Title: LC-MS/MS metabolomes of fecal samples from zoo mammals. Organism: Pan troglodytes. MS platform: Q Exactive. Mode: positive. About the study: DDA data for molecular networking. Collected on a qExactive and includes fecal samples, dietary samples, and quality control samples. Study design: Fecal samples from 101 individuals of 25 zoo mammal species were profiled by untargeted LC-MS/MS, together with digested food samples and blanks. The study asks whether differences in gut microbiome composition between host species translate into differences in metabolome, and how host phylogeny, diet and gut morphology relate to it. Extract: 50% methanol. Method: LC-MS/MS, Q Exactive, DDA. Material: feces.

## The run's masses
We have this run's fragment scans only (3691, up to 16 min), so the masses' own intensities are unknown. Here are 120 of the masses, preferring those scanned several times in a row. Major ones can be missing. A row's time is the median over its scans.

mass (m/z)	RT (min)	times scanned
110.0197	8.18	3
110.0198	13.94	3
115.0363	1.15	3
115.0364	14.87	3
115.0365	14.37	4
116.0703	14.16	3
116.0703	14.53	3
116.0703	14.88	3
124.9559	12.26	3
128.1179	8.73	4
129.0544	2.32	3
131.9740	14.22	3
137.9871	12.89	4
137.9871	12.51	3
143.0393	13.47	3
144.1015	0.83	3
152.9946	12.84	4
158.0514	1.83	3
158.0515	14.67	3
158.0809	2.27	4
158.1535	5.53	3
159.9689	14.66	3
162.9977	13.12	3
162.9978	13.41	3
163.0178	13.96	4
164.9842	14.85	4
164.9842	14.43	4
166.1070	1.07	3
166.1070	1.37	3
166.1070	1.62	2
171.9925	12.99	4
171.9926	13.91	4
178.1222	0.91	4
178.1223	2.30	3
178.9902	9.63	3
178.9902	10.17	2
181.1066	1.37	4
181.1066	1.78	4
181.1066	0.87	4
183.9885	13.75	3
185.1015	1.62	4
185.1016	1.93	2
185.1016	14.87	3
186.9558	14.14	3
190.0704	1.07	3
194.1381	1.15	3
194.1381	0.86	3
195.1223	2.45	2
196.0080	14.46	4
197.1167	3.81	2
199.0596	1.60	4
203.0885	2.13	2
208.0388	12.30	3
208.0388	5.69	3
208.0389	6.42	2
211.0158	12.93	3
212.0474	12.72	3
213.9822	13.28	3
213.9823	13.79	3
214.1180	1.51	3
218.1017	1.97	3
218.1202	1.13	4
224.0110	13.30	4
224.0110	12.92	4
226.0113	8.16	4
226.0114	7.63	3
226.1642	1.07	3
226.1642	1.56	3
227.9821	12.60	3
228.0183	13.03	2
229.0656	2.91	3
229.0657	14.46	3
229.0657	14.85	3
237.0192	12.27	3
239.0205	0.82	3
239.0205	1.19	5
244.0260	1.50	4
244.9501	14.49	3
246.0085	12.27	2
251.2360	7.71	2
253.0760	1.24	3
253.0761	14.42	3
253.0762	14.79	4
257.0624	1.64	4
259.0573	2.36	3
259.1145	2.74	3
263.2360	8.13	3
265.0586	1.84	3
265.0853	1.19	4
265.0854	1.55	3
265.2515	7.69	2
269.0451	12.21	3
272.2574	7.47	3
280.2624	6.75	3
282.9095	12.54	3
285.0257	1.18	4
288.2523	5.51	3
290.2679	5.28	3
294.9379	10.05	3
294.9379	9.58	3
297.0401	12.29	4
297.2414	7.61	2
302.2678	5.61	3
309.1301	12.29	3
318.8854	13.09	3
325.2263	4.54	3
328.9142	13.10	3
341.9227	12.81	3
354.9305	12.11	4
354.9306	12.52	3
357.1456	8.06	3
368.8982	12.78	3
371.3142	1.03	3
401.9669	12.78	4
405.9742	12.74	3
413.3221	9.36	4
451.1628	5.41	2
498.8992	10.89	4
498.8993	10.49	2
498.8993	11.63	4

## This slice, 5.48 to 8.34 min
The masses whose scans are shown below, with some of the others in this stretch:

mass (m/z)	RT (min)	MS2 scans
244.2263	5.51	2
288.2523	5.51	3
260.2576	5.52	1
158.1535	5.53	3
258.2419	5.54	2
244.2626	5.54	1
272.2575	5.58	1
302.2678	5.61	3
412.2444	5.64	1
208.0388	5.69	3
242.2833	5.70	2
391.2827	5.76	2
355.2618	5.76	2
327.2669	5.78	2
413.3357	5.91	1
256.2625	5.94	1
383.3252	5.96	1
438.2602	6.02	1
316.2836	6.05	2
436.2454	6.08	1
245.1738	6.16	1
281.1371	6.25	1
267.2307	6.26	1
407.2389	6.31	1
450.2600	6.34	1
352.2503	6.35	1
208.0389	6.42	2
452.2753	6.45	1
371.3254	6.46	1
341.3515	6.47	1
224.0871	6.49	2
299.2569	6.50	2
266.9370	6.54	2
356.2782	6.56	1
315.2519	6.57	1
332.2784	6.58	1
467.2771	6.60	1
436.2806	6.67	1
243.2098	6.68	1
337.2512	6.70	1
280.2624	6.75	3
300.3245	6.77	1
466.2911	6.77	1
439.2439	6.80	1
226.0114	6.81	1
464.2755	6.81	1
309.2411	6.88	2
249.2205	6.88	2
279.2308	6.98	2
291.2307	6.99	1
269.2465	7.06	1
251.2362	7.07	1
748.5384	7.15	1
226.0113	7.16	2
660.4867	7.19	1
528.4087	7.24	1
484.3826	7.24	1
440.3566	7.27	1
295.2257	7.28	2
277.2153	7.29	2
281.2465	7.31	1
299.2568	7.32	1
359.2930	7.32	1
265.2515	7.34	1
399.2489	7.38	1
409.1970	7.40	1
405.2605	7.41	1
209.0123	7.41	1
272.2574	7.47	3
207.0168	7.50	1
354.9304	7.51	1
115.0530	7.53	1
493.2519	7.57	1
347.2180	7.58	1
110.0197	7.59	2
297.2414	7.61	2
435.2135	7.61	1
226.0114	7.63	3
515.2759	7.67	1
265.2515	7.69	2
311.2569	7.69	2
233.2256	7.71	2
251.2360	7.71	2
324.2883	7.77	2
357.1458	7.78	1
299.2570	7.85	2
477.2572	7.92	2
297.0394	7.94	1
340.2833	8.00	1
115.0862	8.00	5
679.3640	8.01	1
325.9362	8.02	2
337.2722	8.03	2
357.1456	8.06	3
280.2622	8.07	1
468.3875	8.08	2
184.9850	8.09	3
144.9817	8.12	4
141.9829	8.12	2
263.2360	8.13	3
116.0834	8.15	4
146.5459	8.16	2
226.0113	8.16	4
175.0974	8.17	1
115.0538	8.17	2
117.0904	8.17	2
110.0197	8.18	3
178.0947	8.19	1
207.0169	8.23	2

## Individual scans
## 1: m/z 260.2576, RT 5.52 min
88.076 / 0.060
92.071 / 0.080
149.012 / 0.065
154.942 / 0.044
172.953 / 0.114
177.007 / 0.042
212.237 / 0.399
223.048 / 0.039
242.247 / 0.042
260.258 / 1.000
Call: The ion is C15H34NO2+. (p = 1.00).
Fragment ions:
260.258 C15H34NO2+ precursor
242.247 C15H32NO+ loss of H2O
212.237 C14H30N+ loss of CH4O2
92.071 C3H10NO2+ loss of C12H24
88.076 C4H10NO+ loss of C11H24O
Chance of each structure:
N-(2-hydroxyethyl)-N-methyldodecan-1-amine oxide, CCCCCCCCCCCC[N+](C)([O-])CCO as [M+H]+, p=20%
dodecyl-bis(hydroxymethyl)-methylazanium, CCCCCCCCCCCC[N+](C)(CO)CO as [M]+, p=6%
something else, p=74%

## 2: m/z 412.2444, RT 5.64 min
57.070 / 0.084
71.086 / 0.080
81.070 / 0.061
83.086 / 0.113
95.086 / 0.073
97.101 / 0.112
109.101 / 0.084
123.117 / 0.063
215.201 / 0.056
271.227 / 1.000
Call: lysophosphatidylethanolamine; LPE 13:0; C18H38NO7P; [M+H]+.
Fragment ions:
271.227 C16H31O3+ loss of C2H8NO4P
215.201 C13H27O2+ loss of C5H12NO5P
123.117 C9H15+
109.101 C8H13+
97.101 C7H13+
95.086 C7H11+
83.086 C6H11+
81.070 C6H9+
71.086 C5H11+
57.070 C4H9+

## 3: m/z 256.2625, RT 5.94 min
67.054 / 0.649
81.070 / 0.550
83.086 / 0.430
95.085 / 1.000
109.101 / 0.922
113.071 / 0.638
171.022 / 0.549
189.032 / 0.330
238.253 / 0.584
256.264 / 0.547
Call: Likely formula C16H33NO ([M+H]+, ion C16H34NO+). (p = 0.81).
Fragment ions:
256.264 C16H34NO+ precursor
238.253 C16H32N+ loss of H2O
109.101 C8H13+
95.085 C7H11+
83.086 C6H11+ loss of C10H23NO
81.070 C6H9+
67.054 C5H7+

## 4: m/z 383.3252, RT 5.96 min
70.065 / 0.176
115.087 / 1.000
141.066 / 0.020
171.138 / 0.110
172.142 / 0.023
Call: Likely formula C22H42N2O3 ([M+H]+, ion C22H43N2O3+). (p = 0.91).
Fragment ions:
171.138 C10H19O2+
115.087 C5H11N2O+
70.065 C4H8N+
Chance of each structure for C22H42N2O3 [M+H]+:
CCCCCCCCCCCCCCC(O)CC(=O)NC1CCCNC1=O (in silico), p=22%
something else, p=78%

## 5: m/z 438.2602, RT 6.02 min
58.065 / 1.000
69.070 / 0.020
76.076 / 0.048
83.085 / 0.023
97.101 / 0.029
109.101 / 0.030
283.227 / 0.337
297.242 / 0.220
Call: Likely formula C20H40NO7P ([M+H]+, ion C20H41NO7P+). (p = 0.98). Class: Glycerophospholipids.
Fragment ions:
297.242 C18H33O3+ loss of C2H8NO4P
283.227 C17H31O3+ loss of C3H10NO4P
76.076 C3H10NO+
58.065 C3H8N+
Chance of each structure for C20H40NO7P [M+H]+:
CCCCC=CCCCCCCCC(=O)OCC(O)COP(=O)(O)OCCNC (in silico), p=17%
CCCCC1CC1CCCCCCCC(=O)OC(CO)COP(=O)(O)OCCN, p=3%
something else, p=80%

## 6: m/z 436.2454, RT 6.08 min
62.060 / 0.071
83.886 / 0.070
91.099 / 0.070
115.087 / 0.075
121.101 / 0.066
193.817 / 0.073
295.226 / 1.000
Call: [M+H]+ of LPE 15:2, C20H38NO7P (rule-based lipid annotation). Double-bond position and branching are not determined.
Fragment ions:
295.226 C18H31O3+ loss of C2H8NO4P
121.101 C9H13+
62.060 C2H8NO+

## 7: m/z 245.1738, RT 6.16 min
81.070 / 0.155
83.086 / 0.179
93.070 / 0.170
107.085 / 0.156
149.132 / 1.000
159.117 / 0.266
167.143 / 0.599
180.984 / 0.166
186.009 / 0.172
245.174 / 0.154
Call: Likely formula C13H24O4 ([M+H]+, ion C13H25O4+). (p = 0.95).
Fragment ions:
245.174 C13H25O4+ precursor
167.143 C11H19O+ loss of C2H6O3
159.117 C12H15+
149.132 C11H17+
107.085 C8H11+
93.070 C7H9+
83.086 C6H11+ loss of C7H14O4
81.070 C6H9+ loss of C7H16O4
Chance of each structure for C13H24O4 [M+H]+:
12-methoxy-12-oxododecanoic acid, COC(=O)CCCCCCCCCCC(=O)O, p=15%
Brassylic acid, O=C(O)CCCCCCCCCCCC(=O)O, p=3%
something else, p=82%

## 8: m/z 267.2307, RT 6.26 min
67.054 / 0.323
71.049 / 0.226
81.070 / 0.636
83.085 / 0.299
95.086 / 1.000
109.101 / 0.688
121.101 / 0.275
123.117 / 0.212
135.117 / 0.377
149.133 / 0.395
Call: The ion is C17H31O2+. (p = 0.99).
Fragment ions:
149.133 C11H17+ loss of C6H14O2
135.117 C10H15+ loss of C7H16O2
123.117 C9H15+ loss of C8H16O2
121.101 C9H13+ loss of C8H18O2
109.101 C8H13+ loss of C9H18O2
95.086 C7H11+ loss of C10H20O2
83.085 C6H11+ loss of C11H20O2
81.070 C6H9+ loss of C11H22O2
71.049 C4H7O+ loss of C13H24O
67.054 C5H7+

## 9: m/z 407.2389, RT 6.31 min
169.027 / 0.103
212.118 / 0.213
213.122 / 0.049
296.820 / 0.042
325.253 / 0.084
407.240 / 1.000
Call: A weak lead: MG 18:3;O2, C21H36O6, [M+Na]+. This ion alone may not settle the call. (p = 0.55)

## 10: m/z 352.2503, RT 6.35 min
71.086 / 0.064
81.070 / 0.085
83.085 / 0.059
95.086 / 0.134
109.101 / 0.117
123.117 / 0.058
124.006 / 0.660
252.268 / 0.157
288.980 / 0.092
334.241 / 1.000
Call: Likely formula C17H37NO4S ([M+H]+, ion C17H38NO4S+). (p = 0.98). Class: Organic sulfonic acids and derivatives.
Fragment ions:
334.241 C17H36NO3S+ loss of H2O
252.268 C17H34N+
124.006 C2H6NO3S+
123.117 C9H15+
109.101 C8H13+
95.086 C7H11+
83.085 C6H11+
81.070 C6H9+
71.086 C5H11+

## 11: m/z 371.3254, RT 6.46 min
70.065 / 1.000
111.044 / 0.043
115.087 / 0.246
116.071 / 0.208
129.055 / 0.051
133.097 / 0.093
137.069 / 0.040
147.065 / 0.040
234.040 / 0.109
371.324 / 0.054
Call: The ion is C21H43N2O3+. (p = 1.00). Class: Carboxylic acids and derivatives.
Fragment ions:
371.324 C21H43N2O3+ precursor
133.097 C5H13N2O2+
129.055 C6H9O3+
116.071 C5H10NO2+
115.087 C5H11N2O+
111.044 C6H7O2+
70.065 C4H8N+

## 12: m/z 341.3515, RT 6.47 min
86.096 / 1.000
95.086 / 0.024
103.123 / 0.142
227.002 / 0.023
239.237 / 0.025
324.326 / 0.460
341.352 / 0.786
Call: Likely formula C21H44N2O ([M+H]+, ion C21H45N2O+). (p = 0.99). Class: Fatty Acyls.
Fragment ions:
341.352 C21H45N2O+ precursor
324.326 C21H42NO+ loss of NH3
103.123 C5H15N2+
86.096 C5H12N+
Chance of each structure for C21H44N2O [M+H]+:
N-(5-aminopentyl)hexadecanamide, CCCCCCCCCCCCCCCC(=O)NCCCCCN (in silico), p=12%
something else, p=88%

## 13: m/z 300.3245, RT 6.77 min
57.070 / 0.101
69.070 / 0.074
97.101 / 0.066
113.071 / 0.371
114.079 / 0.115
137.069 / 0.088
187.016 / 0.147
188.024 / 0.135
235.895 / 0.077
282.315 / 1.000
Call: Likely formula C19H41NO ([M+H]+, ion C19H42NO+). (p = 0.70).
Fragment ions:
282.315 C19H40N+ loss of H2O
97.101 C7H13+
69.070 C5H9+
57.070 C4H9+

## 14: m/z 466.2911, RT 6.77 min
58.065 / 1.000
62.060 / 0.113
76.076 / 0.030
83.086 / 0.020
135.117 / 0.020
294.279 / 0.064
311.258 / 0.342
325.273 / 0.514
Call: Lipid: LPE 17:1 (C22H44NO7P, [M+H]+).
Fragment ions:
325.273 C20H37O3+ loss of C2H8NO4P
311.258 C19H35O3+ loss of C3H10NO4P
294.279 C19H36NO+ loss of C3H9O6P
62.060 C2H8NO+
58.065 C3H8N+

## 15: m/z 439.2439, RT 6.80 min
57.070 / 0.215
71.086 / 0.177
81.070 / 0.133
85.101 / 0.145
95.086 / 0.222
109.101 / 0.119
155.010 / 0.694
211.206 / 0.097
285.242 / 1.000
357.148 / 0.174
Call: The ion is C20H40O8P+. (p = 0.97). Class: Glycerophospholipids.
Fragment ions:
285.242 C17H33O3+ loss of C3H7O5P
211.206 C14H27O+
155.010 C3H8O5P+
109.101 C8H13+
95.086 C7H11+
85.101 C6H13+
81.070 C6H9+
71.086 C5H11+
57.070 C4H9+

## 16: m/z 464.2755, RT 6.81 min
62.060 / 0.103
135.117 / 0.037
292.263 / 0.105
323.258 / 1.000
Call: Fragments are those of a lysophosphatidylethanolamine. Mass fits LPE 17:2, C22H42NO7P, as [M+H]+.
Fragment ions:
323.258 C20H35O3+ loss of C2H8NO4P
292.263 C19H34NO+ loss of C3H9O6P
62.060 C2H8NO+

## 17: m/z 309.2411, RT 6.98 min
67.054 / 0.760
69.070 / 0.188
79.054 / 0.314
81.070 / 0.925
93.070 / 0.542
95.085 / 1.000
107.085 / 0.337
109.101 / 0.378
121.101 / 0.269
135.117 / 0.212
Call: The ion is C19H33O3+. (p = 1.00).
Fragment ions:
135.117 C10H15+ loss of C9H18O3
121.101 C9H13+ loss of C10H20O3
109.101 C8H13+
107.085 C8H11+
95.085 C7H11+
93.070 C7H9+
81.070 C6H9+
79.054 C6H7+
69.070 C5H9+
67.054 C5H7+

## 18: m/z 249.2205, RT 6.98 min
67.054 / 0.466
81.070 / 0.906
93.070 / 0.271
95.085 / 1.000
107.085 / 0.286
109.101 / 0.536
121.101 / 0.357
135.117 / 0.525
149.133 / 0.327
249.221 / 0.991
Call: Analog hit: FA 16:1 | [M+H-H2O]+ | delta +12.0000 | +C. Ion formula C17H29O+. The scaffold is a hypothesis.
Fragment ions:
249.221 C17H29O+ precursor
149.133 C11H17+ loss of C6H12O
135.117 C10H15+ loss of C7H14O
121.101 C9H13+ loss of C8H16O
109.101 C8H13+ loss of C9H16O
107.085 C8H11+ loss of C9H18O
95.085 C7H11+ loss of C10H18O
93.070 C7H9+ loss of C10H20O
81.070 C6H9+ loss of C11H20O
67.054 C5H7+ loss of C12H22O

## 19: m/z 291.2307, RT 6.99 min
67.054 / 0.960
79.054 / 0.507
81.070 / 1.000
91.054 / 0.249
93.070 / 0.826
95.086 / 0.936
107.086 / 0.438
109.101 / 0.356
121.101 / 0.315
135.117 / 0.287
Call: The ion is C19H31O2+. (p = 1.00).
Fragment ions:
135.117 C10H15+ loss of C9H16O2
121.101 C9H13+ loss of C10H18O2
109.101 C8H13+ loss of C11H18O2
107.086 C8H11+ loss of C11H20O2
95.086 C7H11+ loss of C12H20O2
93.070 C7H9+ loss of C12H22O2
91.054 C7H7+
81.070 C6H9+
79.054 C6H7+
67.054 C5H7+

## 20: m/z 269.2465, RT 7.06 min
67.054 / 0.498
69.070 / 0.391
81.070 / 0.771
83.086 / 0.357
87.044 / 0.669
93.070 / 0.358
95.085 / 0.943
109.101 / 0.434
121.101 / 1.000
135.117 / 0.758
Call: The ion is C17H33O2+. (p = 1.00).
Fragment ions:
135.117 C10H15+
121.101 C9H13+
109.101 C8H13+ loss of C9H20O2
95.085 C7H11+ loss of C10H22O2
93.070 C7H9+
87.044 C4H7O2+ loss of C13H26
83.086 C6H11+ loss of C11H22O2
81.070 C6H9+ loss of C11H24O2
69.070 C5H9+
67.054 C5H7+

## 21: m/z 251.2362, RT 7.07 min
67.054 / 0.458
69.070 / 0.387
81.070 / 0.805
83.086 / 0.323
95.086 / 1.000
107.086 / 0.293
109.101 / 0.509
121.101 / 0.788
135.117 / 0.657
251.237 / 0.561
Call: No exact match. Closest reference: FA 18:1 ([M+H-H2O]+ 265.2526), shifted by -14.0157 (-CH2). That gives C17H31O+.
Fragment ions:
251.237 C17H31O+ precursor
135.117 C10H15+ loss of C7H16O
121.101 C9H13+ loss of C8H18O
109.101 C8H13+ loss of C9H18O
107.086 C8H11+ loss of C9H20O
95.086 C7H11+ loss of C10H20O
83.086 C6H11+ loss of C11H20O
81.070 C6H9+ loss of C11H22O
69.070 C5H9+ loss of C12H22O
67.054 C5H7+ loss of C12H24O

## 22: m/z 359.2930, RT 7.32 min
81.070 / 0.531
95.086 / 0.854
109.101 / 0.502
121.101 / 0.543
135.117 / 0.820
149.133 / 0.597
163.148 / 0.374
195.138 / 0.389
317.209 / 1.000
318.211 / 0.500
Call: The ion is C24H39O2+. (p = 0.98). Class: Steroids and steroid derivatives.
Fragment ions:
195.138 C12H19O2+ loss of C12H20
163.148 C12H19+ loss of C12H20O2
149.133 C11H17+
135.117 C10H15+
121.101 C9H13+
109.101 C8H13+
95.086 C7H11+
81.070 C6H9+

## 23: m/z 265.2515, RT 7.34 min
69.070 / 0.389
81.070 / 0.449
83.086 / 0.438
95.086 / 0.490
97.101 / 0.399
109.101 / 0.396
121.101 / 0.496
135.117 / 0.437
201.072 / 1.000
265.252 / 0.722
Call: The ion is C18H33O+. (p = 1.00). Class: Fatty Acyls.
Fragment ions:
265.252 C18H33O+ precursor
135.117 C10H15+ loss of C8H18O
121.101 C9H13+ loss of C9H20O
109.101 C8H13+ loss of C10H20O
97.101 C7H13+ loss of C11H20O
95.086 C7H11+ loss of C11H22O
83.086 C6H11+ loss of C12H22O
81.070 C6H9+ loss of C12H24O
69.070 C5H9+ loss of C13H24O

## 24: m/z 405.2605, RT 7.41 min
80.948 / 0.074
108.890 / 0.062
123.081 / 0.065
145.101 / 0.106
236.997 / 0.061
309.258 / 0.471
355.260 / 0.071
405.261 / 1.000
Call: Best ion formula, uncertain: C22H38NaO5+. This ion alone may not settle the call.

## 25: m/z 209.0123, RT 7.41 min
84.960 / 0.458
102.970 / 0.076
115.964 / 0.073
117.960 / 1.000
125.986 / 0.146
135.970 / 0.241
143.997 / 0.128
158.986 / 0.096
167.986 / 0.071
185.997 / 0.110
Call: Reads as inorganic or metal-containing ion. (p = 0.80)

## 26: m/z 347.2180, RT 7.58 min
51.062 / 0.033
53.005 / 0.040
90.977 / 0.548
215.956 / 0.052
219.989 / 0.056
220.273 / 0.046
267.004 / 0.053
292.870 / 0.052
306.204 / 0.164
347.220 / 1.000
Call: The ion is C19H32NaO4+. This ion alone may not settle the call.

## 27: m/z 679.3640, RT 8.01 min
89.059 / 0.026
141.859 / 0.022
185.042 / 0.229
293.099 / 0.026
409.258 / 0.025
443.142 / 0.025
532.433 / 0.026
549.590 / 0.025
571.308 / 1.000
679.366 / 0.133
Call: Best ion formula, uncertain: C34H56NaO12+. (p = 0.74).
Fragment ions:
679.366 C34H56NaO12+ precursor
571.308 C27H48NaO11+ loss of C7H8O
185.042 C6H10NaO5+

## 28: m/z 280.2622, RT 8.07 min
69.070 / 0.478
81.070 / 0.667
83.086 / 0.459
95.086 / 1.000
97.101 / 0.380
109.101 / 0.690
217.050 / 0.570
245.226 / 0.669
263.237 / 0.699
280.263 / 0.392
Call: Probably FA 18:2 amide, C18H33NO, as [M+H]+. (p = 0.72).
Fragment ions:
280.263 C18H34NO+ precursor
263.237 C18H31O+ loss of NH3
245.226 C18H29+ loss of H2O + NH3
109.101 C8H13+ loss of C10H21NO
97.101 C7H13+ loss of C11H21NO
95.086 C7H11+ loss of C11H23NO
83.086 C6H11+ loss of C12H23NO
81.070 C6H9+ loss of C12H25NO
69.070 C5H9+

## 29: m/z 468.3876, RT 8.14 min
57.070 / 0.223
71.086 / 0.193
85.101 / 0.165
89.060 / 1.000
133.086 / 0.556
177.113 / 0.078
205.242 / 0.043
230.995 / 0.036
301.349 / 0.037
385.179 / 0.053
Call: [M+NH4]+ of C24H50O7; a weak lead is Hexaethylene glycol monododecyl ether, CCCCCCCCCCCCOCCOCCOCCOCCOCCOCCO or something close to it. (p = 0.54). Class: Organooxygen compounds.
Fragment ions:
85.101 C6H13+
71.086 C5H11+
57.070 C4H9+

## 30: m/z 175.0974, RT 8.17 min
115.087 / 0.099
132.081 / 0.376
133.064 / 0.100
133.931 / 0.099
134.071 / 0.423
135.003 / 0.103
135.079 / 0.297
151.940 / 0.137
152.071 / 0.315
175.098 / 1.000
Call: The ion is C9H11N4+. A better scan would help confirm this.

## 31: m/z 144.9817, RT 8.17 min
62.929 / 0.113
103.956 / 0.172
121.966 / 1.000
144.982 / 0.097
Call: Reads as inorganic or metal-containing ion. (p = 0.80)

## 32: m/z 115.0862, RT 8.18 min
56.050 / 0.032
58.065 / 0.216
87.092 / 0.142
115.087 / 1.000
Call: Likely formula C5H10N2O ([M+H]+, ion C5H11N2O+). (p = 0.90).
Fragment ions:
115.087 C5H11N2O+ precursor
87.092 C4H11N2+ loss of CO
58.065 C3H8N+ loss of C2H3NO
56.050 C3H6N+ loss of C2H5NO
Chance of each structure for C5H10N2O [M+H]+:
1,3-Dimethyl-2-imidazolidinone, CN1CCN(C)C1=O, p=34%
1-methylpiperazin-2-one, CN1CCNCC1=O, p=7%
something else, p=59%

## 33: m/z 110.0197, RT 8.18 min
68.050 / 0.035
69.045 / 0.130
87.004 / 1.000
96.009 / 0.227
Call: Reads as inorganic or metal-containing ion. A better scan would help confirm this. (p = 0.90)

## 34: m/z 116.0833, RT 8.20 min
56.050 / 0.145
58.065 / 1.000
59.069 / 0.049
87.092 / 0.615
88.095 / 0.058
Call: Low-mass fragments fit 58.065 C3H8N+, 56.050 C3H6N+.

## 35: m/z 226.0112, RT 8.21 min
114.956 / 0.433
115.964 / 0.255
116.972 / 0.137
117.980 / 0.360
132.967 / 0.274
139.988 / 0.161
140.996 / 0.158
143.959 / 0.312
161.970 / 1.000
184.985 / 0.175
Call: Reads as inorganic or metal-containing ion. (p = 0.80)

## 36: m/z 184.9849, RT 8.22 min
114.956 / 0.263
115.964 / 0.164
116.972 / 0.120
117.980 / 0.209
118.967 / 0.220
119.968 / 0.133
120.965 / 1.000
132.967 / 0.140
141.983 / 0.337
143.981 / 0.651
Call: Reads as inorganic or metal-containing ion. (p = 0.80)

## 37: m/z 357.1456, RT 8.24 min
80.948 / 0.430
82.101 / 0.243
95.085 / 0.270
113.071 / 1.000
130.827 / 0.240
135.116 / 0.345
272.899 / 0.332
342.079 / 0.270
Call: Low-mass fragments fit 135.116 C10H15+, 113.071 C5H9N2O+, 95.085 C7H11+.

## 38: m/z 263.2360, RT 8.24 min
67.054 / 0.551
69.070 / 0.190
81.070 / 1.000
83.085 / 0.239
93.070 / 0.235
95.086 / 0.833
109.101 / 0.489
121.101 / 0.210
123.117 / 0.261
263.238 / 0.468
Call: Comes out with scan 28, and together they fit one molecule, C18H33NO, as [M+H]+ there and [M+H-NH3]+ here. The ion is then C18H31O+.
Fragment ions:
263.238 C18H31O+ precursor
123.117 C9H15+ loss of C9H16O
121.101 C9H13+ loss of C9H18O
109.101 C8H13+ loss of C10H18O
95.086 C7H11+ loss of C11H20O
93.070 C7H9+ loss of C11H22O
83.085 C6H11+ loss of C12H20O
81.070 C6H9+ loss of C12H22O
69.070 C5H9+ loss of C13H22O
67.054 C5H7+ loss of C13H24O

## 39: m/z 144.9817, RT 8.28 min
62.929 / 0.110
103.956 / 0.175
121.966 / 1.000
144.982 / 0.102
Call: Reads as inorganic or metal-containing ion. (p = 0.80)

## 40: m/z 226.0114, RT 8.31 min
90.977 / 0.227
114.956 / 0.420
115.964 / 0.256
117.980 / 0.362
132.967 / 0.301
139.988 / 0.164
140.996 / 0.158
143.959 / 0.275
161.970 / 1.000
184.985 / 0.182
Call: Reads as inorganic or metal-containing ion. (p = 0.80)

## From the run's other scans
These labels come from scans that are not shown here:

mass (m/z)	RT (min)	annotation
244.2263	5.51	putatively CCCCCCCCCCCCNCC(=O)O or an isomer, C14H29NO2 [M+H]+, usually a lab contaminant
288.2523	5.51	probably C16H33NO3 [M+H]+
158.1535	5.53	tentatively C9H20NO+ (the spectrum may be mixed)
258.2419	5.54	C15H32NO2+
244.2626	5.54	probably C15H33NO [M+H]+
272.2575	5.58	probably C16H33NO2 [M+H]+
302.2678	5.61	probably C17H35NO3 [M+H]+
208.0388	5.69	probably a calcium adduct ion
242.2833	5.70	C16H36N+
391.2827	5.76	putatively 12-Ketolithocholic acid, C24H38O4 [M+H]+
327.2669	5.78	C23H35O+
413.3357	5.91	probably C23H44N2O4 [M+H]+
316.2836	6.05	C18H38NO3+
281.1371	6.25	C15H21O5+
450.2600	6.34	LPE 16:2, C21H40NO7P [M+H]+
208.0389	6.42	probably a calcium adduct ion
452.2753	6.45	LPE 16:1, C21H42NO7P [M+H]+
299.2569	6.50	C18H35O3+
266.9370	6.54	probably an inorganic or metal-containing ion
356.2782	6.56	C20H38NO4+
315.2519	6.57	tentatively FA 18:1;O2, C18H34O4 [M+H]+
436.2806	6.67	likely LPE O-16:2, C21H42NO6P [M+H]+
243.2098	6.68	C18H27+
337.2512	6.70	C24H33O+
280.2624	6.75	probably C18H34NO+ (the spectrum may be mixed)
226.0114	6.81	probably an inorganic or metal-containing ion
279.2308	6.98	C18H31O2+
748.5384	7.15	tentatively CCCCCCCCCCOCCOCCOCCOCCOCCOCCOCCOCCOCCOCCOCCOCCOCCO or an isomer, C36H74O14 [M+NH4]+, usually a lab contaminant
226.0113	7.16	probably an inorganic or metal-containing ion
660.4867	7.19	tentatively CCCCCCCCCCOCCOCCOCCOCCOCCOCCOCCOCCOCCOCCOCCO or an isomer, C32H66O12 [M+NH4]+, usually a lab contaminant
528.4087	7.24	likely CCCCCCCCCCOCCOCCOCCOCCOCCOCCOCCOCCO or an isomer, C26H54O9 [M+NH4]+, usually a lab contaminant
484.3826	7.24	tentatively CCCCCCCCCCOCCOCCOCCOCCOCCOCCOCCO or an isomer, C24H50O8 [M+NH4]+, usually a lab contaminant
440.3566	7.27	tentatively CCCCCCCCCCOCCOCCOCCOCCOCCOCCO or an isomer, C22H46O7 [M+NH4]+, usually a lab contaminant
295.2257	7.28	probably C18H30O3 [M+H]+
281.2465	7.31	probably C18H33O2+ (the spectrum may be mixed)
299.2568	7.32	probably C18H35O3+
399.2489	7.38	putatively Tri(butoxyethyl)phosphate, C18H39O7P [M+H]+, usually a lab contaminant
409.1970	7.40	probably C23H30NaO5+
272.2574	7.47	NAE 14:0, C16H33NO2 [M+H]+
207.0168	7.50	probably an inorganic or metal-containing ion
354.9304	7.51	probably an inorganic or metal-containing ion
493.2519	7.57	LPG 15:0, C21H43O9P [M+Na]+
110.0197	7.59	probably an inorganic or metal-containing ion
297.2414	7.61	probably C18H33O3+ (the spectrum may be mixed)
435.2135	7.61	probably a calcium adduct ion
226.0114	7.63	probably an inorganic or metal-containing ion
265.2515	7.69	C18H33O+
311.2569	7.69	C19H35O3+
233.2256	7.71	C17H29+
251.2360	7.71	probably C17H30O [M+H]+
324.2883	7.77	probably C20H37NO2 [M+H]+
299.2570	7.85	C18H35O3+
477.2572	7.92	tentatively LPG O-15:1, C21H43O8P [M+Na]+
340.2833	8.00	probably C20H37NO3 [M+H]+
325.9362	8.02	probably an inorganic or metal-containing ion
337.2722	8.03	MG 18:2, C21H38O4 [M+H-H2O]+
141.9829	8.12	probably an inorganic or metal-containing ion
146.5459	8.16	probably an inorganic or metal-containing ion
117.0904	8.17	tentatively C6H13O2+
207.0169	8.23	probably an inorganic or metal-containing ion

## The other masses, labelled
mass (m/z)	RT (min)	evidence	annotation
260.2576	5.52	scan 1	C15H34NO2+
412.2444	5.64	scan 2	LPE 13:0, C18H38NO7P [M+H]+
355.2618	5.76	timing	probably [M+H-2H2O]+ of the molecule that gives 391.2827 (putatively 12-Ketolithocholic acid)
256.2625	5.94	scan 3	probably C16H33NO [M+H]+
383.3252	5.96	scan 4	probably C22H42N2O3 [M+H]+
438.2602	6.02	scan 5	probably C20H40NO7P [M+H]+
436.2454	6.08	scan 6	LPE 15:2, C20H38NO7P [M+H]+
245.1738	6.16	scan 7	probably C13H24O4 [M+H]+
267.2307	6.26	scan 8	C17H31O2+
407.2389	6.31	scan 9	tentatively MG 18:3;O2, C21H36O6 [M+Na]+
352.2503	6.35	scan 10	probably C17H37NO4S [M+H]+
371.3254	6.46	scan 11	C21H43N2O3+
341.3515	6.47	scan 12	probably C21H44N2O [M+H]+
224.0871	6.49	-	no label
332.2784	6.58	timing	probably [M+NH4]+ of the molecule that gives 315.2519 (tentatively FA 18:1;O2)
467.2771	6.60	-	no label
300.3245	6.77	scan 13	probably C19H41NO [M+H]+
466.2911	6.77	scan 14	LPE 17:1, C22H44NO7P [M+H]+
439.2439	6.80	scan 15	C20H40O8P+
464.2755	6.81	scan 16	LPE 17:2, C22H42NO7P [M+H]+
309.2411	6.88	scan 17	C19H33O3+
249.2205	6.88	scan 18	C17H29O+
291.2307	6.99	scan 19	C19H31O2+
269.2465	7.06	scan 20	C17H33O2+
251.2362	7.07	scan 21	C17H31O+
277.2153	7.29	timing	probably [M+H-H2O]+ of the molecule that gives 295.2257 (C18H30O3)
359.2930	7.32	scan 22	C24H39O2+
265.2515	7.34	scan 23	C18H33O+
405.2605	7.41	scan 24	tentatively C22H38NaO5+
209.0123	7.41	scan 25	probably an inorganic or metal-containing ion
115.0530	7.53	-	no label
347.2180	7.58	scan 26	probably C19H32NaO4+
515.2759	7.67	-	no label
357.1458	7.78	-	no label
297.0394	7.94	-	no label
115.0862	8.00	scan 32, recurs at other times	probably C5H10N2O [M+H]+ (perhaps background, or a peak's tail)
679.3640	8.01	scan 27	tentatively C34H56NaO12+
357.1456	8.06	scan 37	no label
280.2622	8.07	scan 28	likely FA 18:2 amide, C18H33NO [M+H]+
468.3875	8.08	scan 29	tentatively Hexaethylene glycol monododecyl ether or an isomer, C24H50O7 [M+NH4]+, usually a lab contaminant
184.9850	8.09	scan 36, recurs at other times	probably an inorganic or metal-containing ion (perhaps background, or a peak's tail)
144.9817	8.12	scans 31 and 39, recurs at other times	probably an inorganic or metal-containing ion (perhaps background, or a peak's tail)
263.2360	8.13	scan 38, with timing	probably [M+H-NH3]+ of the molecule that gives 280.2622 (likely FA 18:2 amide)
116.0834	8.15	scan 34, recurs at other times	no label (perhaps background, or a peak's tail)
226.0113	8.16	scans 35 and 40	probably an inorganic or metal-containing ion
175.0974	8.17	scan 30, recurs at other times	probably C9H11N4+ (perhaps background, or a peak's tail)
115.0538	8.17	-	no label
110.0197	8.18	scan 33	probably an inorganic or metal-containing ion
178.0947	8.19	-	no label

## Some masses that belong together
- At 5.76 min, 2 masses probably come from one molecule, putatively 12-Ketolithocholic acid (C24H38O4): 391.2827 [M+H]+ and 355.2618 [M+H-2H2O]+.
- At 6.57 min, 2 masses probably come from one molecule, tentatively FA 18:1;O2 (C18H34O4): 315.2519 [M+H]+ and 332.2784 [M+NH4]+.
- At 7.28 min, 2 masses probably come from one molecule, C18H30O3: 295.2257 [M+H]+ and 277.2153 [M+H-H2O]+.
- At 8.07 min, 2 masses probably come from one molecule, likely FA 18:2 amide (C18H33NO): 280.2622 [M+H]+ and 263.2360 [M+H-NH3]+.